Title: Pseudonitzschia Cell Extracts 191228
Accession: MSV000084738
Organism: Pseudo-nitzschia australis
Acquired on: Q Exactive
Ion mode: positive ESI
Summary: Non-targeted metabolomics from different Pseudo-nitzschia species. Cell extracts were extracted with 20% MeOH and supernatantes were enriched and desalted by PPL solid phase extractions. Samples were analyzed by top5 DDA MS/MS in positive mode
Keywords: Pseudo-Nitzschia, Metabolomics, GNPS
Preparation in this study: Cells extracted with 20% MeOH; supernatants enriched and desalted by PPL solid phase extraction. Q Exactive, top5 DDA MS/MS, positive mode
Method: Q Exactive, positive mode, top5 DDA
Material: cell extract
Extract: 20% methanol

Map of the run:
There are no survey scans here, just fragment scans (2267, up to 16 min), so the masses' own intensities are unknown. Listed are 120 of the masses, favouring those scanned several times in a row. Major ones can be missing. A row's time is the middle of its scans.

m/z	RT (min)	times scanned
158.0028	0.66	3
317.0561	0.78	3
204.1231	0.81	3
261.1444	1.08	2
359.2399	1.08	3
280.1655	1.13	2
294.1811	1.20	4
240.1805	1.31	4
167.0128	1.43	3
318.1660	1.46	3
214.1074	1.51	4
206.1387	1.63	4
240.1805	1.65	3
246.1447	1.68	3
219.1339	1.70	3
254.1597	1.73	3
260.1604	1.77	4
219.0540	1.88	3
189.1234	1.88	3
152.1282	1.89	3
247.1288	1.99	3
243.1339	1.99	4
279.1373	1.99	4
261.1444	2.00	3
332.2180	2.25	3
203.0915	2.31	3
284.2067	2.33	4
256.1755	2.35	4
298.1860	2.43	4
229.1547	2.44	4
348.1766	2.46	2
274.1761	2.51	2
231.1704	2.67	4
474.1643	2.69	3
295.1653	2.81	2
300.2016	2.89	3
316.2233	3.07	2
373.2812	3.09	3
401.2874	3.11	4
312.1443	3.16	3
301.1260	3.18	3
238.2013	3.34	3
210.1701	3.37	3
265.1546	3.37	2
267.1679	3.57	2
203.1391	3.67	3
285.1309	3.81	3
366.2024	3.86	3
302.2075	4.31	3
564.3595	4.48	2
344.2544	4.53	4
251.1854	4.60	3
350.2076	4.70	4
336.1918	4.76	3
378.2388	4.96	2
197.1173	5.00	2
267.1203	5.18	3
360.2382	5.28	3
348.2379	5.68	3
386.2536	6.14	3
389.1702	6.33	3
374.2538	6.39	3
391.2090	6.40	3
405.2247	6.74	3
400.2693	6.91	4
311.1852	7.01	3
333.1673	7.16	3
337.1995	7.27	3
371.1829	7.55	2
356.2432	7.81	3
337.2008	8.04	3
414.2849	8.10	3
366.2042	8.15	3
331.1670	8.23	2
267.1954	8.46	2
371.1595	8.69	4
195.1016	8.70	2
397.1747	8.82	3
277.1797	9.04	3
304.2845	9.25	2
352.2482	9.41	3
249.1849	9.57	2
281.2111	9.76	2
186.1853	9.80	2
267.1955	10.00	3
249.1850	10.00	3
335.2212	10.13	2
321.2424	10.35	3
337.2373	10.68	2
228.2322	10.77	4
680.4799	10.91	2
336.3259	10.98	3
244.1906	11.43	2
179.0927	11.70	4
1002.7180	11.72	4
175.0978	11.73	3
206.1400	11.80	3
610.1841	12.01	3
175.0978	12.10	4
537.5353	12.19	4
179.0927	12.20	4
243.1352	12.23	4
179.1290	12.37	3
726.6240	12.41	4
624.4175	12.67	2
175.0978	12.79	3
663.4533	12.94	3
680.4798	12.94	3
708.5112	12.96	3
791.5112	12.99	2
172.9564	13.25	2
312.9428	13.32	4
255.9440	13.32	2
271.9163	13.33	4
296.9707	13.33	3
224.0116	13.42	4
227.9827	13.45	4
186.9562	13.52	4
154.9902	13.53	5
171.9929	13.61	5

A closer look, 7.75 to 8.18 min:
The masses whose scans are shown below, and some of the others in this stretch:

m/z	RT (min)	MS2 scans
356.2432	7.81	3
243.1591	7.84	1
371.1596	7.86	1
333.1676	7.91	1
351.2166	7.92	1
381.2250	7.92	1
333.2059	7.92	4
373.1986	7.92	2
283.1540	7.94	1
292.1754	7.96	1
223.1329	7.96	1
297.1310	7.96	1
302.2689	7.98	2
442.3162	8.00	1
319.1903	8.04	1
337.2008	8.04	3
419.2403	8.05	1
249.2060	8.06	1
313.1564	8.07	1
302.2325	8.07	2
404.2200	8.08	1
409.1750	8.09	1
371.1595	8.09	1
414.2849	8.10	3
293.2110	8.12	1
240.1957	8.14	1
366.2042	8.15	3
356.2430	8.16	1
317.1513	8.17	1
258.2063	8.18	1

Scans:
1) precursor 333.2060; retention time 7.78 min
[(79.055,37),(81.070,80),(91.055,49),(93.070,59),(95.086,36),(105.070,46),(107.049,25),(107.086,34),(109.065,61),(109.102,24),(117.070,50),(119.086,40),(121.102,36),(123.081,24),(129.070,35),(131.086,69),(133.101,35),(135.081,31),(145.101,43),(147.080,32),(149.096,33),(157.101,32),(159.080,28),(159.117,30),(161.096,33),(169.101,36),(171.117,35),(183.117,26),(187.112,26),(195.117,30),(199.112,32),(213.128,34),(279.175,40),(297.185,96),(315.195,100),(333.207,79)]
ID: The ion is C20H29O4+.
Fragment ions: 333.207: C20H29O4+ (precursor); 315.195: C20H27O3+ loss of H2O; 297.185: C20H25O2+ loss of 2 H2O; 279.175: C20H23O+ loss of 3 H2O; 213.128: C15H17O+; 199.112: C14H15O+; 187.112: C13H15O+; 183.117: C14H15+; 171.117: C13H15+; 169.101: C13H13+; 161.096: C11H13O+; 159.117: C12H15+; 159.080: C11H11O+; 157.101: C12H13+; 149.096: C10H13O+; 147.080: C10H11O+; 145.101: C11H13+; 135.081: C9H11O+; 133.101: C10H13+; 131.086: C10H11+; 129.070: C10H9+; 123.081: C8H11O+; 121.102: C9H13+; 119.086: C9H11+; 117.070: C9H9+; 109.102: C8H13+; 109.065: C7H9O+; 107.086: C8H11+; 107.049: C7H7O+; 105.070: C8H9+; 95.086: C7H11+; 93.070: C7H9+; 91.055: C7H7+; 81.070: C6H9+; 79.055: C6H7+

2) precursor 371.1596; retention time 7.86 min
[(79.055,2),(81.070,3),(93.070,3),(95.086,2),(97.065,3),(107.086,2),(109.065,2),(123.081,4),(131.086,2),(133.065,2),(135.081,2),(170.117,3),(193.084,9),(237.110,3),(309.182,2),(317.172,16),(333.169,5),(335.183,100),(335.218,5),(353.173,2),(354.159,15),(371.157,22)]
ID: Ion C17H29ClNaO5+, likely [M+Na]+ of C17H29ClO5; structure open.
Fragment ions: 371.157: C17H29ClNaO5+ (precursor); 335.183: C17H28NaO5+ loss of HCl; 193.084: C9H14NaO3+

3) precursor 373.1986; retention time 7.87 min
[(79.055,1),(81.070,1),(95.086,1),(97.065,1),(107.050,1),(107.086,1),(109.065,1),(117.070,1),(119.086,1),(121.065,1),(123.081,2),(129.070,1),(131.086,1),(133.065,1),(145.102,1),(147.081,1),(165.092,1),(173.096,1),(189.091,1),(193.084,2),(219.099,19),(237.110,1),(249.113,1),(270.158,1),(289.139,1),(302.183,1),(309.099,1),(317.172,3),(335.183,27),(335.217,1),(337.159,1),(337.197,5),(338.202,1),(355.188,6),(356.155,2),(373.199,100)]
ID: Ion C20H30NaO5+, likely [M+Na]+ of C20H30O5; structure open.
Fragment ions: 373.199: C20H30NaO5+ (precursor); 355.188: C20H28NaO4+ loss of H2O; 335.183: C17H28NaO5+ loss of C3H2; 219.099: C11H16NaO3+; 193.084: C9H14NaO3+; 123.081: C8H11O+; 119.086: C9H11+; 117.070: C9H9+; 107.086: C8H11+

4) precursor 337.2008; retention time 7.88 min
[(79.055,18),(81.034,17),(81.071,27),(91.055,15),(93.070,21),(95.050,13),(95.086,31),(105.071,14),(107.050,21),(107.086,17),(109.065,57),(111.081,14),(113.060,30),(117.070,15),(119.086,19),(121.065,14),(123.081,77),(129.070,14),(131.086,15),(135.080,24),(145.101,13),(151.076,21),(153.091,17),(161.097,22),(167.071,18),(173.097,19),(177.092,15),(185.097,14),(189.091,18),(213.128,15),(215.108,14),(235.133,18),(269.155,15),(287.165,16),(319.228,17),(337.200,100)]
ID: The ion is C19H29O5+.
Fragment ions: 337.200: C19H29O5+ (precursor); 287.165: C18H23O3+; 269.155: C18H21O2+; 235.133: C14H19O3+; 189.091: C12H13O2+; 185.097: C13H13O+; 177.092: C11H13O2+; 173.097: C12H13O+; 167.071: C9H11O3+; 161.097: C11H13O+; 153.091: C9H13O2+; 151.076: C9H11O2+; 145.101: C11H13+; 135.080: C9H11O+; 131.086: C10H11+; 129.070: C10H9+; 123.081: C8H11O+; 121.065: C8H9O+; 119.086: C9H11+; 117.070: C9H9+; 113.060: C6H9O2+; 111.081: C7H11O+; 109.065: C7H9O+; 107.086: C8H11+; 107.050: C7H7O+; 105.071: C8H9+; 95.086: C7H11+; 95.050: C6H7O+; 93.070: C7H9+; 91.055: C7H7+; 81.071: C6H9+; 81.034: C5H5O+; 79.055: C6H7+

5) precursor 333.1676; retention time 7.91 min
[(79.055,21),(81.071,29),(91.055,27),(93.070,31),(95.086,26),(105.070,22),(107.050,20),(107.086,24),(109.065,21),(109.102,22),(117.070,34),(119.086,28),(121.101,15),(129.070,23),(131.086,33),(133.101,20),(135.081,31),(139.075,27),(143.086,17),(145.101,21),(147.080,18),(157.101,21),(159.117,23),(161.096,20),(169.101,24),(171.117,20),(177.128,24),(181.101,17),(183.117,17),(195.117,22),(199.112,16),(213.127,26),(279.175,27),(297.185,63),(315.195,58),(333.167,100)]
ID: Low-mass fragments fit 171.117 C13H15+, 169.101 C13H13+, 159.117 C12H15+, 157.101 C12H13+, 145.101 C11H13+, 143.086 C11H11+, 135.081 C9H11O+, 133.101 C10H13+, 131.086 C10H11+, 129.070 C10H9+, 121.101 C9H13+, 119.086 C9H11+, 117.070 C9H9+, 109.102 C8H13+, 109.065 C7H9O+, 107.086 C8H11+, 107.050 C7H7O+, 105.070 C8H9+, 95.086 C7H11+, 93.070 C7H9+, 91.055 C7H7+, 81.071 C6H9+. Possible markers: 91.055 (benzyl or tropylium).

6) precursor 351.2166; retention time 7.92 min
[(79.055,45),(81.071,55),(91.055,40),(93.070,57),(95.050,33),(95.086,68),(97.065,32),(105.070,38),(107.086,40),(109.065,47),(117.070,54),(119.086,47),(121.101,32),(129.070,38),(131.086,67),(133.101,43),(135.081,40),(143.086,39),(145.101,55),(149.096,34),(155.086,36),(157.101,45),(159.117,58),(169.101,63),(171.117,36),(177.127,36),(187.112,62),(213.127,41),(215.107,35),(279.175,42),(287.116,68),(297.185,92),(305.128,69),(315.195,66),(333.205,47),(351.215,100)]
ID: Elutes with scan 3, and together they fit one molecule, C20H30O5, as [M+Na]+ there and [M+H]+ here. That would make the ion C20H31O5+.
Fragment ions: 351.215: C20H31O5+ (precursor); 315.195: C20H27O3+ loss of 2 H2O; 297.185: C20H25O2+ loss of 3 H2O; 279.175: C20H23O+; 187.112: C13H15O+; 177.127: C12H17O+; 171.117: C13H15+; 169.101: C13H13+; 159.117: C12H15+; 157.101: C12H13+; 155.086: C12H11+; 149.096: C10H13O+; 145.101: C11H13+; 143.086: C11H11+; 135.081: C9H11O+; 133.101: C10H13+; 131.086: C10H11+; 129.070: C10H9+; 121.101: C9H13+; 119.086: C9H11+; 117.070: C9H9+; 109.065: C7H9O+; 107.086: C8H11+; 105.070: C8H9+; 97.065: C6H9O+; 95.086: C7H11+; 95.050: C6H7O+; 93.070: C7H9+; 91.055: C7H7+; 81.071: C6H9+; 79.055: C6H7+

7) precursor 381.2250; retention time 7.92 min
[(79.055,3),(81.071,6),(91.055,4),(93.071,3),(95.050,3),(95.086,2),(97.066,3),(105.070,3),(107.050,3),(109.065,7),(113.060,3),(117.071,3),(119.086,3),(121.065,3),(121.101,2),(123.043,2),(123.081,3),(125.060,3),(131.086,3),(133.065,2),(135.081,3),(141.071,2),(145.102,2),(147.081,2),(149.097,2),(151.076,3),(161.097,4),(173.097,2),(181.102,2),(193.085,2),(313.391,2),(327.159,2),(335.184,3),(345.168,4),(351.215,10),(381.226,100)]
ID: Mass differences fit CH2O to 351.215, C2H6O to 335.184. Low-mass fragments fit 151.076 C9H11O2+, 149.097 C10H13O+, 145.102 C11H13+, 135.081 C9H11O+, 131.086 C10H11+, 123.081 C8H11O+, 121.101 C9H13+, 121.065 C8H9O+, 117.071 C9H9+, 113.060 C6H9O2+, 109.065 C7H9O+, 105.070 C8H9+, 95.086 C7H11+.

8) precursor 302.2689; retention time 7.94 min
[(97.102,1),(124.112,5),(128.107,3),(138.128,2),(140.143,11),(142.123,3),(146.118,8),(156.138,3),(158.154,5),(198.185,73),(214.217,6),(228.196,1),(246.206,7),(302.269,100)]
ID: The ion is C17H36NO3+.
Fragment ions: 302.269: C17H36NO3+ (precursor); 246.206: C13H28NO3+ loss of C4H8; 214.217: C13H28NO+ loss of C4H8O2; 198.185: C12H24NO+; 158.154: C9H20NO+; 156.138: C9H18NO+; 146.118: C7H16NO2+; 140.143: C9H18N+; 128.107: C7H14NO+; 124.112: C8H14N+

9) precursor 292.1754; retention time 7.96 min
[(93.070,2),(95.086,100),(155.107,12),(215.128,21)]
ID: Ion C13H26NO6+, likely [M+NH4]+ of C13H22O6; structure open. Class: Carboxylic acids and derivatives.
Fragment ions: 215.128: C11H19O4+ loss of C2H7NO2; 155.107: C9H15O2+; 95.086: C7H11+

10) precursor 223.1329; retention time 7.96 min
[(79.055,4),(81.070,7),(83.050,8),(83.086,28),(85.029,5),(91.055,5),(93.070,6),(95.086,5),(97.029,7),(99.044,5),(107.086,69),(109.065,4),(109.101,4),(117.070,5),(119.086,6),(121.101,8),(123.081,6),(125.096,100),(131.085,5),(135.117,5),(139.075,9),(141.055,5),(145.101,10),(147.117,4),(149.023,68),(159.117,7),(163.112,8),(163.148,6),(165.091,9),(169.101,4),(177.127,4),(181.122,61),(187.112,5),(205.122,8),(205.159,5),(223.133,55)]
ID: The ion is C13H19O3+.
Fragment ions: 223.133: C13H19O3+ (precursor); 205.122: C13H17O2+ loss of H2O; 187.112: C13H15O+ loss of 2 H2O; 181.122: C11H17O2+ loss of C2H2O; 165.091: C10H13O2+ loss of C3H6O; 163.112: C11H15O+ loss of C2H4O2; 159.117: C12H15+ loss of CH2O2 + H2O; 145.101: C11H13+ loss of C2H6O3; 141.055: C7H9O3+ loss of C6H10; 139.075: C8H11O2+ loss of C5H8O; 135.117: C10H15+ loss of C3H4O3; 131.085: C10H11+ loss of C3H8O3; 125.096: C8H13O+ loss of C5H6O2; 123.081: C8H11O+; 121.101: C9H13+; 119.086: C9H11+; 117.070: C9H9+; 107.086: C8H11+; 99.044: C5H7O2+; 97.029: C5H5O2+; 95.086: C7H11+; 93.070: C7H9+; 91.055: C7H7+; 85.029: C4H5O2+; 83.086: C6H11+; 83.050: C5H7O+; 81.070: C6H9+; 79.055: C6H7+

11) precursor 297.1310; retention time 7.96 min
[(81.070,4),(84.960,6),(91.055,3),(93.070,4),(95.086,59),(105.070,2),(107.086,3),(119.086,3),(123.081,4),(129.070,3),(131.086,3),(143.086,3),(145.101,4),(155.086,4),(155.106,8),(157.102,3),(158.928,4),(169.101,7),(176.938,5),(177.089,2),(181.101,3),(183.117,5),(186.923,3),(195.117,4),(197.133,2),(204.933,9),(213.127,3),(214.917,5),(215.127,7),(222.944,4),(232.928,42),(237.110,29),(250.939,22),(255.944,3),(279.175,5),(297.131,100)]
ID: Elutes with scan 9, and the two masses fit one molecule, C13H22O6, as [M+NH4]+ there and [M+Na]+ here. So this ion is probably C13H22NaO6+.
Ranked candidates for C13H22O6 [M+Na]+: 2,2-bis(acetyloxymethyl)pentyl acetate, CCCC(COC(C)=O)(COC(C)=O)COC(C)=O (14%); 4,7-diacetyloxyheptyl acetate, CC(=O)OCCCC(CCCOC(C)=O)OC(C)=O (6%); (3,5-diacetyloxy-2,4-dimethylpentyl) acetate, CC(=O)OCC(C)C(OC(C)=O)C(C)COC(C)=O (6%); CCCCC(OC(C)=O)C(COC(C)=O)OC(C)=O (in silico) (6%); none of these (68%)
Fragment ions: 297.131: C13H22NaO6+ (precursor); 237.110: C11H18NaO4+ loss of C2H4O2; 215.127: C11H19O4+ loss of C2H3NaO2; 177.089: C9H14NaO2+; 157.102: C12H13+; 155.106: C9H15O2+; 155.086: C12H11+; 145.101: C11H13+; 143.086: C11H11+; 131.086: C10H11+; 129.070: C10H9+; 123.081: C8H11O+; 119.086: C9H11+; 107.086: C8H11+; 105.070: C8H9+; 95.086: C7H11+; 93.070: C7H9+; 91.055: C7H7+; 81.070: C6H9+

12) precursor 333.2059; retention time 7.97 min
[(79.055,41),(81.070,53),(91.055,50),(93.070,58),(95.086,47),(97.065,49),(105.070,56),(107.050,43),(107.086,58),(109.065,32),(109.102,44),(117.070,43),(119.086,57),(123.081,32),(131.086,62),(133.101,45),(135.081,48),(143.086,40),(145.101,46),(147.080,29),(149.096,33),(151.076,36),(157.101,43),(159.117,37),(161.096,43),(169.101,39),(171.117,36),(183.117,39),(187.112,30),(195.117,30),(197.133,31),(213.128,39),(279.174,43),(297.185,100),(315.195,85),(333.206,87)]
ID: The ion is C20H29O4+.
Fragment ions: 333.206: C20H29O4+ (precursor); 315.195: C20H27O3+ loss of H2O; 297.185: C20H25O2+ loss of 2 H2O; 279.174: C20H23O+ loss of 3 H2O; 213.128: C15H17O+; 197.133: C15H17+; 187.112: C13H15O+; 183.117: C14H15+; 171.117: C13H15+; 169.101: C13H13+; 161.096: C11H13O+; 159.117: C12H15+; 157.101: C12H13+; 151.076: C9H11O2+; 149.096: C10H13O+; 147.080: C10H11O+; 145.101: C11H13+; 143.086: C11H11+; 135.081: C9H11O+; 133.101: C10H13+; 131.086: C10H11+; 123.081: C8H11O+; 119.086: C9H11+; 117.070: C9H9+; 109.102: C8H13+; 109.065: C7H9O+; 107.086: C8H11+; 107.050: C7H7O+; 105.070: C8H9+; 97.065: C6H9O+; 95.086: C7H11+; 93.070: C7H9+; 91.055: C7H7+; 81.070: C6H9+; 79.055: C6H7+

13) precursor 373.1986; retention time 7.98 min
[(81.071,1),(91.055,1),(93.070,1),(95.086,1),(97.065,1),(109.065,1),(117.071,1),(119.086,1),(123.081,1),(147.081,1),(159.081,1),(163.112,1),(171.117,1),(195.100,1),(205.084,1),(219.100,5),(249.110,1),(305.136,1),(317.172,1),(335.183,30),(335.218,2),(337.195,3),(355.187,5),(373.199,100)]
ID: Ion C20H30NaO5+, likely [M+Na]+ of C20H30O5; structure open.
Fragment ions: 373.199: C20H30NaO5+ (precursor); 335.183: C17H28NaO5+ loss of C3H2; 249.110: C12H18NaO4+; 219.100: C11H16NaO3+; 109.065: C7H9O+

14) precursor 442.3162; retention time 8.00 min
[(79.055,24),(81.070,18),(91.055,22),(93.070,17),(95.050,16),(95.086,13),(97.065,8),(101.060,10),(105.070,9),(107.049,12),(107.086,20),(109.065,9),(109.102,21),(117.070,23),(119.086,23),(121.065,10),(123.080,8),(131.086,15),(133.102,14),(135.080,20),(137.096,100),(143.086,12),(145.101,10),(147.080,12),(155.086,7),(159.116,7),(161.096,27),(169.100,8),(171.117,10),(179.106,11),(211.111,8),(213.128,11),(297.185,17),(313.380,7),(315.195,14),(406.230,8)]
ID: Ion C24H44NO6+, likely [M+NH4]+ of C24H40O6; structure open.
Fragment ions: 213.128: C15H17O+; 211.111: C15H15O+; 179.106: C11H15O2+; 171.117: C13H15+; 161.096: C11H13O+; 159.116: C12H15+; 155.086: C12H11+; 147.080: C10H11O+; 145.101: C11H13+; 143.086: C11H11+; 137.096: C9H13O+; 135.080: C9H11O+; 133.102: C10H13+; 131.086: C10H11+; 123.080: C8H11O+; 121.065: C8H9O+; 119.086: C9H11+; 117.070: C9H9+; 109.102: C8H13+; 109.065: C7H9O+; 107.086: C8H11+; 107.049: C7H7O+; 105.070: C8H9+; 101.060: C5H9O2+; 97.065: C6H9O+; 95.086: C7H11+; 95.050: C6H7O+; 93.070: C7H9+; 91.055: C7H7+; 81.070: C6H9+; 79.055: C6H7+

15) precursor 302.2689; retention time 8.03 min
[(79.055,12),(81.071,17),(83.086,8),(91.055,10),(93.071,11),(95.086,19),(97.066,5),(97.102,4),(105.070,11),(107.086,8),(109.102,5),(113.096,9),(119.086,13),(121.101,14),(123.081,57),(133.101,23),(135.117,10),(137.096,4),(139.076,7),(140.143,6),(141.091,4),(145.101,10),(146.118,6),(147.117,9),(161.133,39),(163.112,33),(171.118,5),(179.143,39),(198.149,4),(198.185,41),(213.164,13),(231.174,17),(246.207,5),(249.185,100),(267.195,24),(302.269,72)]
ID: The ion is C17H36NO3+. This scan alone may not settle the call.
Fragment ions: 302.269: C17H36NO3+ (precursor); 246.207: C13H28NO3+ loss of C4H8; 198.185: C12H24NO+; 163.112: C11H15O+; 161.133: C12H17+; 147.117: C11H15+; 146.118: C7H16NO2+; 145.101: C11H13+; 140.143: C9H18N+; 139.076: C8H11O2+; 137.096: C9H13O+; 135.117: C10H15+; 133.101: C10H13+; 123.081: C8H11O+; 121.101: C9H13+; 119.086: C9H11+; 113.096: C7H13O+; 109.102: C8H13+; 107.086: C8H11+; 105.070: C8H9+; 97.066: C6H9O+; 95.086: C7H11+; 93.071: C7H9+; 91.055: C7H7+; 83.086: C6H11+; 81.071: C6H9+; 79.055: C6H7+

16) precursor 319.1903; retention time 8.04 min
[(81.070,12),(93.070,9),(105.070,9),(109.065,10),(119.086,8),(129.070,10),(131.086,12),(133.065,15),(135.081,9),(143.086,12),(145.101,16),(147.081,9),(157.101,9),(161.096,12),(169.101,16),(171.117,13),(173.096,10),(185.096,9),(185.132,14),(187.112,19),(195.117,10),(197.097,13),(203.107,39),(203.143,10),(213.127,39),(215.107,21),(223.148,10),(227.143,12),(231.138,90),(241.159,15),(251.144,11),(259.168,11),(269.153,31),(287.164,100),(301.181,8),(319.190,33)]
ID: The ion is C19H27O4+.
Fragment ions: 319.190: C19H27O4+ (precursor); 301.181: C19H25O3+ loss of H2O; 287.164: C18H23O3+ loss of CH4O; 269.153: C18H21O2+; 251.144: C18H19O+; 241.159: C17H21O+ loss of C2H6O3; 231.138: C15H19O2+ loss of C4H8O2; 227.143: C16H19O+ loss of C3H8O3; 223.148: C17H19+; 215.107: C14H15O2+; 213.127: C15H17O+; 203.143: C14H19O+; 203.107: C13H15O2+; 187.112: C13H15O+; 185.132: C14H17+; 185.096: C13H13O+; 173.096: C12H13O+; 171.117: C13H15+; 169.101: C13H13+; 161.096: C11H13O+; 157.101: C12H13+; 147.081: C10H11O+; 145.101: C11H13+; 143.086: C11H11+; 135.081: C9H11O+; 133.065: C9H9O+; 131.086: C10H11+; 129.070: C10H9+; 119.086: C9H11+; 109.065: C7H9O+; 105.070: C8H9+; 93.070: C7H9+; 81.070: C6H9+

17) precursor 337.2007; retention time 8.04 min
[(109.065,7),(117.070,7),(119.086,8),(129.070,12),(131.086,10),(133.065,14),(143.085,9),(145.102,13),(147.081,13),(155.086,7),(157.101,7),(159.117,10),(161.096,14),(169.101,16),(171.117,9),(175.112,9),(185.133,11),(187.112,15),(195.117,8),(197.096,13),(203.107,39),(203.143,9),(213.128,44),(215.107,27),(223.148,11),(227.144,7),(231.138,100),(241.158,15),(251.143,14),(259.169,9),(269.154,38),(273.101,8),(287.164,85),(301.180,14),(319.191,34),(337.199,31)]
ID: The ion is C19H29O5+.
Fragment ions: 337.199: C19H29O5+ (precursor); 319.191: C19H27O4+ loss of H2O; 301.180: C19H25O3+ loss of 2 H2O; 287.164: C18H23O3+; 269.154: C18H21O2+; 259.169: C17H23O2+ loss of C2H6O3; 251.143: C18H19O+; 241.158: C17H21O+; 231.138: C15H19O2+; 227.144: C16H19O+; 223.148: C17H19+; 203.143: C14H19O+; 203.107: C13H15O2+; 187.112: C13H15O+; 185.133: C14H17+; 175.112: C12H15O+; 171.117: C13H15+; 169.101: C13H13+; 161.096: C11H13O+; 159.117: C12H15+; 157.101: C12H13+; 155.086: C12H11+; 147.081: C10H11O+; 145.102: C11H13+; 143.085: C11H11+; 133.065: C9H9O+; 131.086: C10H11+; 129.070: C10H9+; 119.086: C9H11+; 117.070: C9H9+; 109.065: C7H9O+

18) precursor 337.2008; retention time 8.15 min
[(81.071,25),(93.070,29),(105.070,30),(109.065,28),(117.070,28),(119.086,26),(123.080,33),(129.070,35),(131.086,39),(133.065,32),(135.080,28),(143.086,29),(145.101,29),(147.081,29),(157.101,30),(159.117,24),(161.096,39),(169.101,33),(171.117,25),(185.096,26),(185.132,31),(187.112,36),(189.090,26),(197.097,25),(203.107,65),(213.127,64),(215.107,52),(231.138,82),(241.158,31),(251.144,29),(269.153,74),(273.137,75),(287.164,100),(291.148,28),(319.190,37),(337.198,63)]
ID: Mass differences fit H2O to 319.190. Low-mass fragments fit 171.117 C13H15+, 161.096 C11H13O+, 159.117 C12H15+, 157.101 C12H13+, 145.101 C11H13+, 143.086 C11H11+, 135.080 C9H11O+, 131.086 C10H11+, 129.070 C10H9+, 123.080 C8H11O+, 119.086 C9H11+, 117.070 C9H9+, 109.065 C7H9O+, 105.070 C8H9+, 93.070 C7H9+, 81.071 C6H9+.

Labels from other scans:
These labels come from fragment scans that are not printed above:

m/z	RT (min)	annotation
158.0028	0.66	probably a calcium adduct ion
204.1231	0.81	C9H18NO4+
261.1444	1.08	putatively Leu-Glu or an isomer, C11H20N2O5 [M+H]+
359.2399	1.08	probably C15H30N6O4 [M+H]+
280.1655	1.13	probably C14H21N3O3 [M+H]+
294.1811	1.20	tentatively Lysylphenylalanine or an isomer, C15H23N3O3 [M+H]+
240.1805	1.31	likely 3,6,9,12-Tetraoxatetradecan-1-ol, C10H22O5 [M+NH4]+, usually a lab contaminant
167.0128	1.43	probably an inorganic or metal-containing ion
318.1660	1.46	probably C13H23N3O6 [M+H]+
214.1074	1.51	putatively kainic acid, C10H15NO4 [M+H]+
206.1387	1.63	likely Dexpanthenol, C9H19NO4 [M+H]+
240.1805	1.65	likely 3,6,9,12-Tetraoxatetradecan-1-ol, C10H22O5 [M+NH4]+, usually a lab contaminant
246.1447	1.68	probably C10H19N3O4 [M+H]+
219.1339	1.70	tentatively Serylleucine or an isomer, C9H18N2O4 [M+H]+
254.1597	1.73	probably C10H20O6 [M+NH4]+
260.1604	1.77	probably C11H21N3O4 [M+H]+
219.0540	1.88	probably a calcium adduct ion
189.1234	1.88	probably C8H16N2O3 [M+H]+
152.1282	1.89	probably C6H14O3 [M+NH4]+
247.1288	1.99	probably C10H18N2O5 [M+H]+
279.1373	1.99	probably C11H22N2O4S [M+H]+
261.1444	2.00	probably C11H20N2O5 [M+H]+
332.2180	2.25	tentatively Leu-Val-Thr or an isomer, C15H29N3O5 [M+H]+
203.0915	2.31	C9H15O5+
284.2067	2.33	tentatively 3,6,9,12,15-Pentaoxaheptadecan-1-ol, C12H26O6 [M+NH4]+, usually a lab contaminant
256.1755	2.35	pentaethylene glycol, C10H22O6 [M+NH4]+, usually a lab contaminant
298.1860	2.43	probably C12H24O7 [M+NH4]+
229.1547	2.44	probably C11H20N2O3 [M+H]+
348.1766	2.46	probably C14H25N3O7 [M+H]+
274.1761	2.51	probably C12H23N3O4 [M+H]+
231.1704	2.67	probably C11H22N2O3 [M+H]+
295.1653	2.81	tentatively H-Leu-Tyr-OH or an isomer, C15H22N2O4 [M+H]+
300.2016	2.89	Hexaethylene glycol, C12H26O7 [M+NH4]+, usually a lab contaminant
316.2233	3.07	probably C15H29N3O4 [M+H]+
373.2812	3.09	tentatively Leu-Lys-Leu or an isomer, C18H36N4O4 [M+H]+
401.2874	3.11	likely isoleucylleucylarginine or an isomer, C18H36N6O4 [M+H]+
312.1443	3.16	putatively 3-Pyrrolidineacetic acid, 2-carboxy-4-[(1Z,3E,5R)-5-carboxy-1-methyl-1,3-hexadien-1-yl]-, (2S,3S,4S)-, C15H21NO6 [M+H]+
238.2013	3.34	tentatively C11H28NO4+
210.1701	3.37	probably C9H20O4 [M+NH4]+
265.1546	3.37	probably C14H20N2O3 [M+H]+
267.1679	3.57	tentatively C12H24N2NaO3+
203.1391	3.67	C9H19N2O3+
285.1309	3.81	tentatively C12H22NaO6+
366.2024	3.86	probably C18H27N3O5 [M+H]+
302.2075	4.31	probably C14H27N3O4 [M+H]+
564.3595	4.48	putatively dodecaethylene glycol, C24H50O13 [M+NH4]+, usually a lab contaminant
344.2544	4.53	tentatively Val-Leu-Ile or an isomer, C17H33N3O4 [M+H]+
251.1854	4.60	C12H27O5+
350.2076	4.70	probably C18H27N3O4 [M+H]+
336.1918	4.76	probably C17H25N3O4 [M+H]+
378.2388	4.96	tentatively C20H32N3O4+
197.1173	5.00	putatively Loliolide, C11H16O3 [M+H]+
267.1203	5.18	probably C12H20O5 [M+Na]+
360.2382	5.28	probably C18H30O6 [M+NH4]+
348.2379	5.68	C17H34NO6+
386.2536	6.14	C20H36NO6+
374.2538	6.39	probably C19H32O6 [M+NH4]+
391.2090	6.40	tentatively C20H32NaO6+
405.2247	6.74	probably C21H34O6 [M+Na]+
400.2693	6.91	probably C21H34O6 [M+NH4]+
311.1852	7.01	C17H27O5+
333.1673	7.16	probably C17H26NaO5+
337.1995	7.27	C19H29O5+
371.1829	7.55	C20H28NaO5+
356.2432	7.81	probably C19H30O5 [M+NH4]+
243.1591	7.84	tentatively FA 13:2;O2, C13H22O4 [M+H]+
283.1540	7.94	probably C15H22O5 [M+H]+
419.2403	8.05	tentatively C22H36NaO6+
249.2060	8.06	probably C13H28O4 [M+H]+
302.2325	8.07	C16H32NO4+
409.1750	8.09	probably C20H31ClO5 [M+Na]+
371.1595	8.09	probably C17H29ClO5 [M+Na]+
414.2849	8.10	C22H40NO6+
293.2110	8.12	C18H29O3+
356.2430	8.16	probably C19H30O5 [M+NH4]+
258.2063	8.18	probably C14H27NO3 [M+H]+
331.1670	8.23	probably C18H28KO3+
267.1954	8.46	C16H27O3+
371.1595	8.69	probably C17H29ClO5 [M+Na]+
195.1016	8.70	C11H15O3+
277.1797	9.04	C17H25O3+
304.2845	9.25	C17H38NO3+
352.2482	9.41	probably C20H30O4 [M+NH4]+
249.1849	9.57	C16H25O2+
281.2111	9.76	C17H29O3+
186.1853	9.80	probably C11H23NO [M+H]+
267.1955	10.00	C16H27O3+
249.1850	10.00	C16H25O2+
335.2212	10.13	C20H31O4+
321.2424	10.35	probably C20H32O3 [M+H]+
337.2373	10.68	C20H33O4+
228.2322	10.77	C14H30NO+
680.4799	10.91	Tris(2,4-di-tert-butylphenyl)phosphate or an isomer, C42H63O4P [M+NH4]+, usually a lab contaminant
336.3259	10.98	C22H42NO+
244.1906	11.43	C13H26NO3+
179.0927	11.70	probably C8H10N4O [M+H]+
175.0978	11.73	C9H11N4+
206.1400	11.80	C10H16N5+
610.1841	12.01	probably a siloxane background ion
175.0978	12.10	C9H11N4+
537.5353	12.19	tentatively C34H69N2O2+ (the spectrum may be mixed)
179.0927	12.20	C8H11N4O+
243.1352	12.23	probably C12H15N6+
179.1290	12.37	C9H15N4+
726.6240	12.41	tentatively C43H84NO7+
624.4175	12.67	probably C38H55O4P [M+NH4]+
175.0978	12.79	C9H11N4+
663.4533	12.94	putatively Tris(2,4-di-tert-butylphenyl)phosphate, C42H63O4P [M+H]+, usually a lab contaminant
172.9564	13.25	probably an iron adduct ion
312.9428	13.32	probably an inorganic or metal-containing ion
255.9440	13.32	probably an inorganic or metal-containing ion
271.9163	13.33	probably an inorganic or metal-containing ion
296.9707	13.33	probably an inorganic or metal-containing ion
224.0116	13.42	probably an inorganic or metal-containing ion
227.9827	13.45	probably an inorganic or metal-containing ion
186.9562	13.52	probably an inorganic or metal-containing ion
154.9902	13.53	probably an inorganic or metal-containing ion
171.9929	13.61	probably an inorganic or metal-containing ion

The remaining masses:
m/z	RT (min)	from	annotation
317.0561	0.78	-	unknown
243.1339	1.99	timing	probably [M+H-H2O]+ of the molecule that gives 261.1444 (C11H20N2O5)
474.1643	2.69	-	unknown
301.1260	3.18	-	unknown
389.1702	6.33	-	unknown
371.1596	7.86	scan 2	probably C17H29ClO5 [M+Na]+
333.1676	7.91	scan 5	unknown
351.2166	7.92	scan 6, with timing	probably [M+H]+ of the molecule that gives 373.1986 (C20H30O5)
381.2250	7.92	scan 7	unknown
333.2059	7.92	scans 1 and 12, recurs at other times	C20H29O4+ (perhaps background, or a peak's tail)
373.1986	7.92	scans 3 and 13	probably C20H30O5 [M+Na]+
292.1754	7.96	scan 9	probably C13H22O6 [M+NH4]+
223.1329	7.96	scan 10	C13H19O3+
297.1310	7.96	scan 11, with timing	probably [M+Na]+ of the molecule that gives 292.1754 (C13H22O6)
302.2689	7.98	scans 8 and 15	C17H36NO3+
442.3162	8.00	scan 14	probably C24H40O6 [M+NH4]+
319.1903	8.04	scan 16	C19H27O4+
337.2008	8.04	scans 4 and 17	C19H29O5+
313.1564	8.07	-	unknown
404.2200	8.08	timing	probably [M+NH4]+ of the molecule that gives 409.1750 (C20H31ClO5)
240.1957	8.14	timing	probably [M+H-H2O]+ of the molecule that gives 258.2063 (C14H27NO3)
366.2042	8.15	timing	probably [M+NH4]+ of the molecule that gives 371.1595 (C17H29ClO5)
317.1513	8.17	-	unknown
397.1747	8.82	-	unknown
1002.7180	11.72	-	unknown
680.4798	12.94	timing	probably [M+NH4]+ of the molecule that gives 663.4533 (putatively Tris(2,4-di-tert-butylphenyl)phosphate), usually a lab contaminant
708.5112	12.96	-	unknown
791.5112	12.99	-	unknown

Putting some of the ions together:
- At 2.00 min, 2 masses probably come from one molecule, C11H20N2O5: 261.1444 [M+H]+ and 243.1339 [M+H-H2O]+.
- At 7.92 min, 2 masses probably come from one molecule, C20H30O5: 373.1986 [M+Na]+ and 351.2166 [M+H]+.
- At 7.96 min, 2 masses probably come from one molecule, C13H22O6: 292.1754 [M+NH4]+ and 297.1310 [M+Na]+.
- At 8.09 min, 2 masses probably come from one molecule, C20H31ClO5: 409.1750 [M+Na]+ and 404.2200 [M+NH4]+.
- At 8.09 min, 2 masses probably come from one molecule, C17H29ClO5: 371.1595 [M+Na]+ and 366.2042 [M+NH4]+.
- At 8.18 min, 2 masses probably come from one molecule, C14H27NO3: 258.2063 [M+H]+ and 240.1957 [M+H-H2O]+.
- At 12.94 min, 2 masses probably come from one molecule, putatively Tris(2,4-di-tert-butylphenyl)phosphate (C42H63O4P), usually a lab contaminant: 663.4533 [M+H]+ and 680.4798 [M+NH4]+.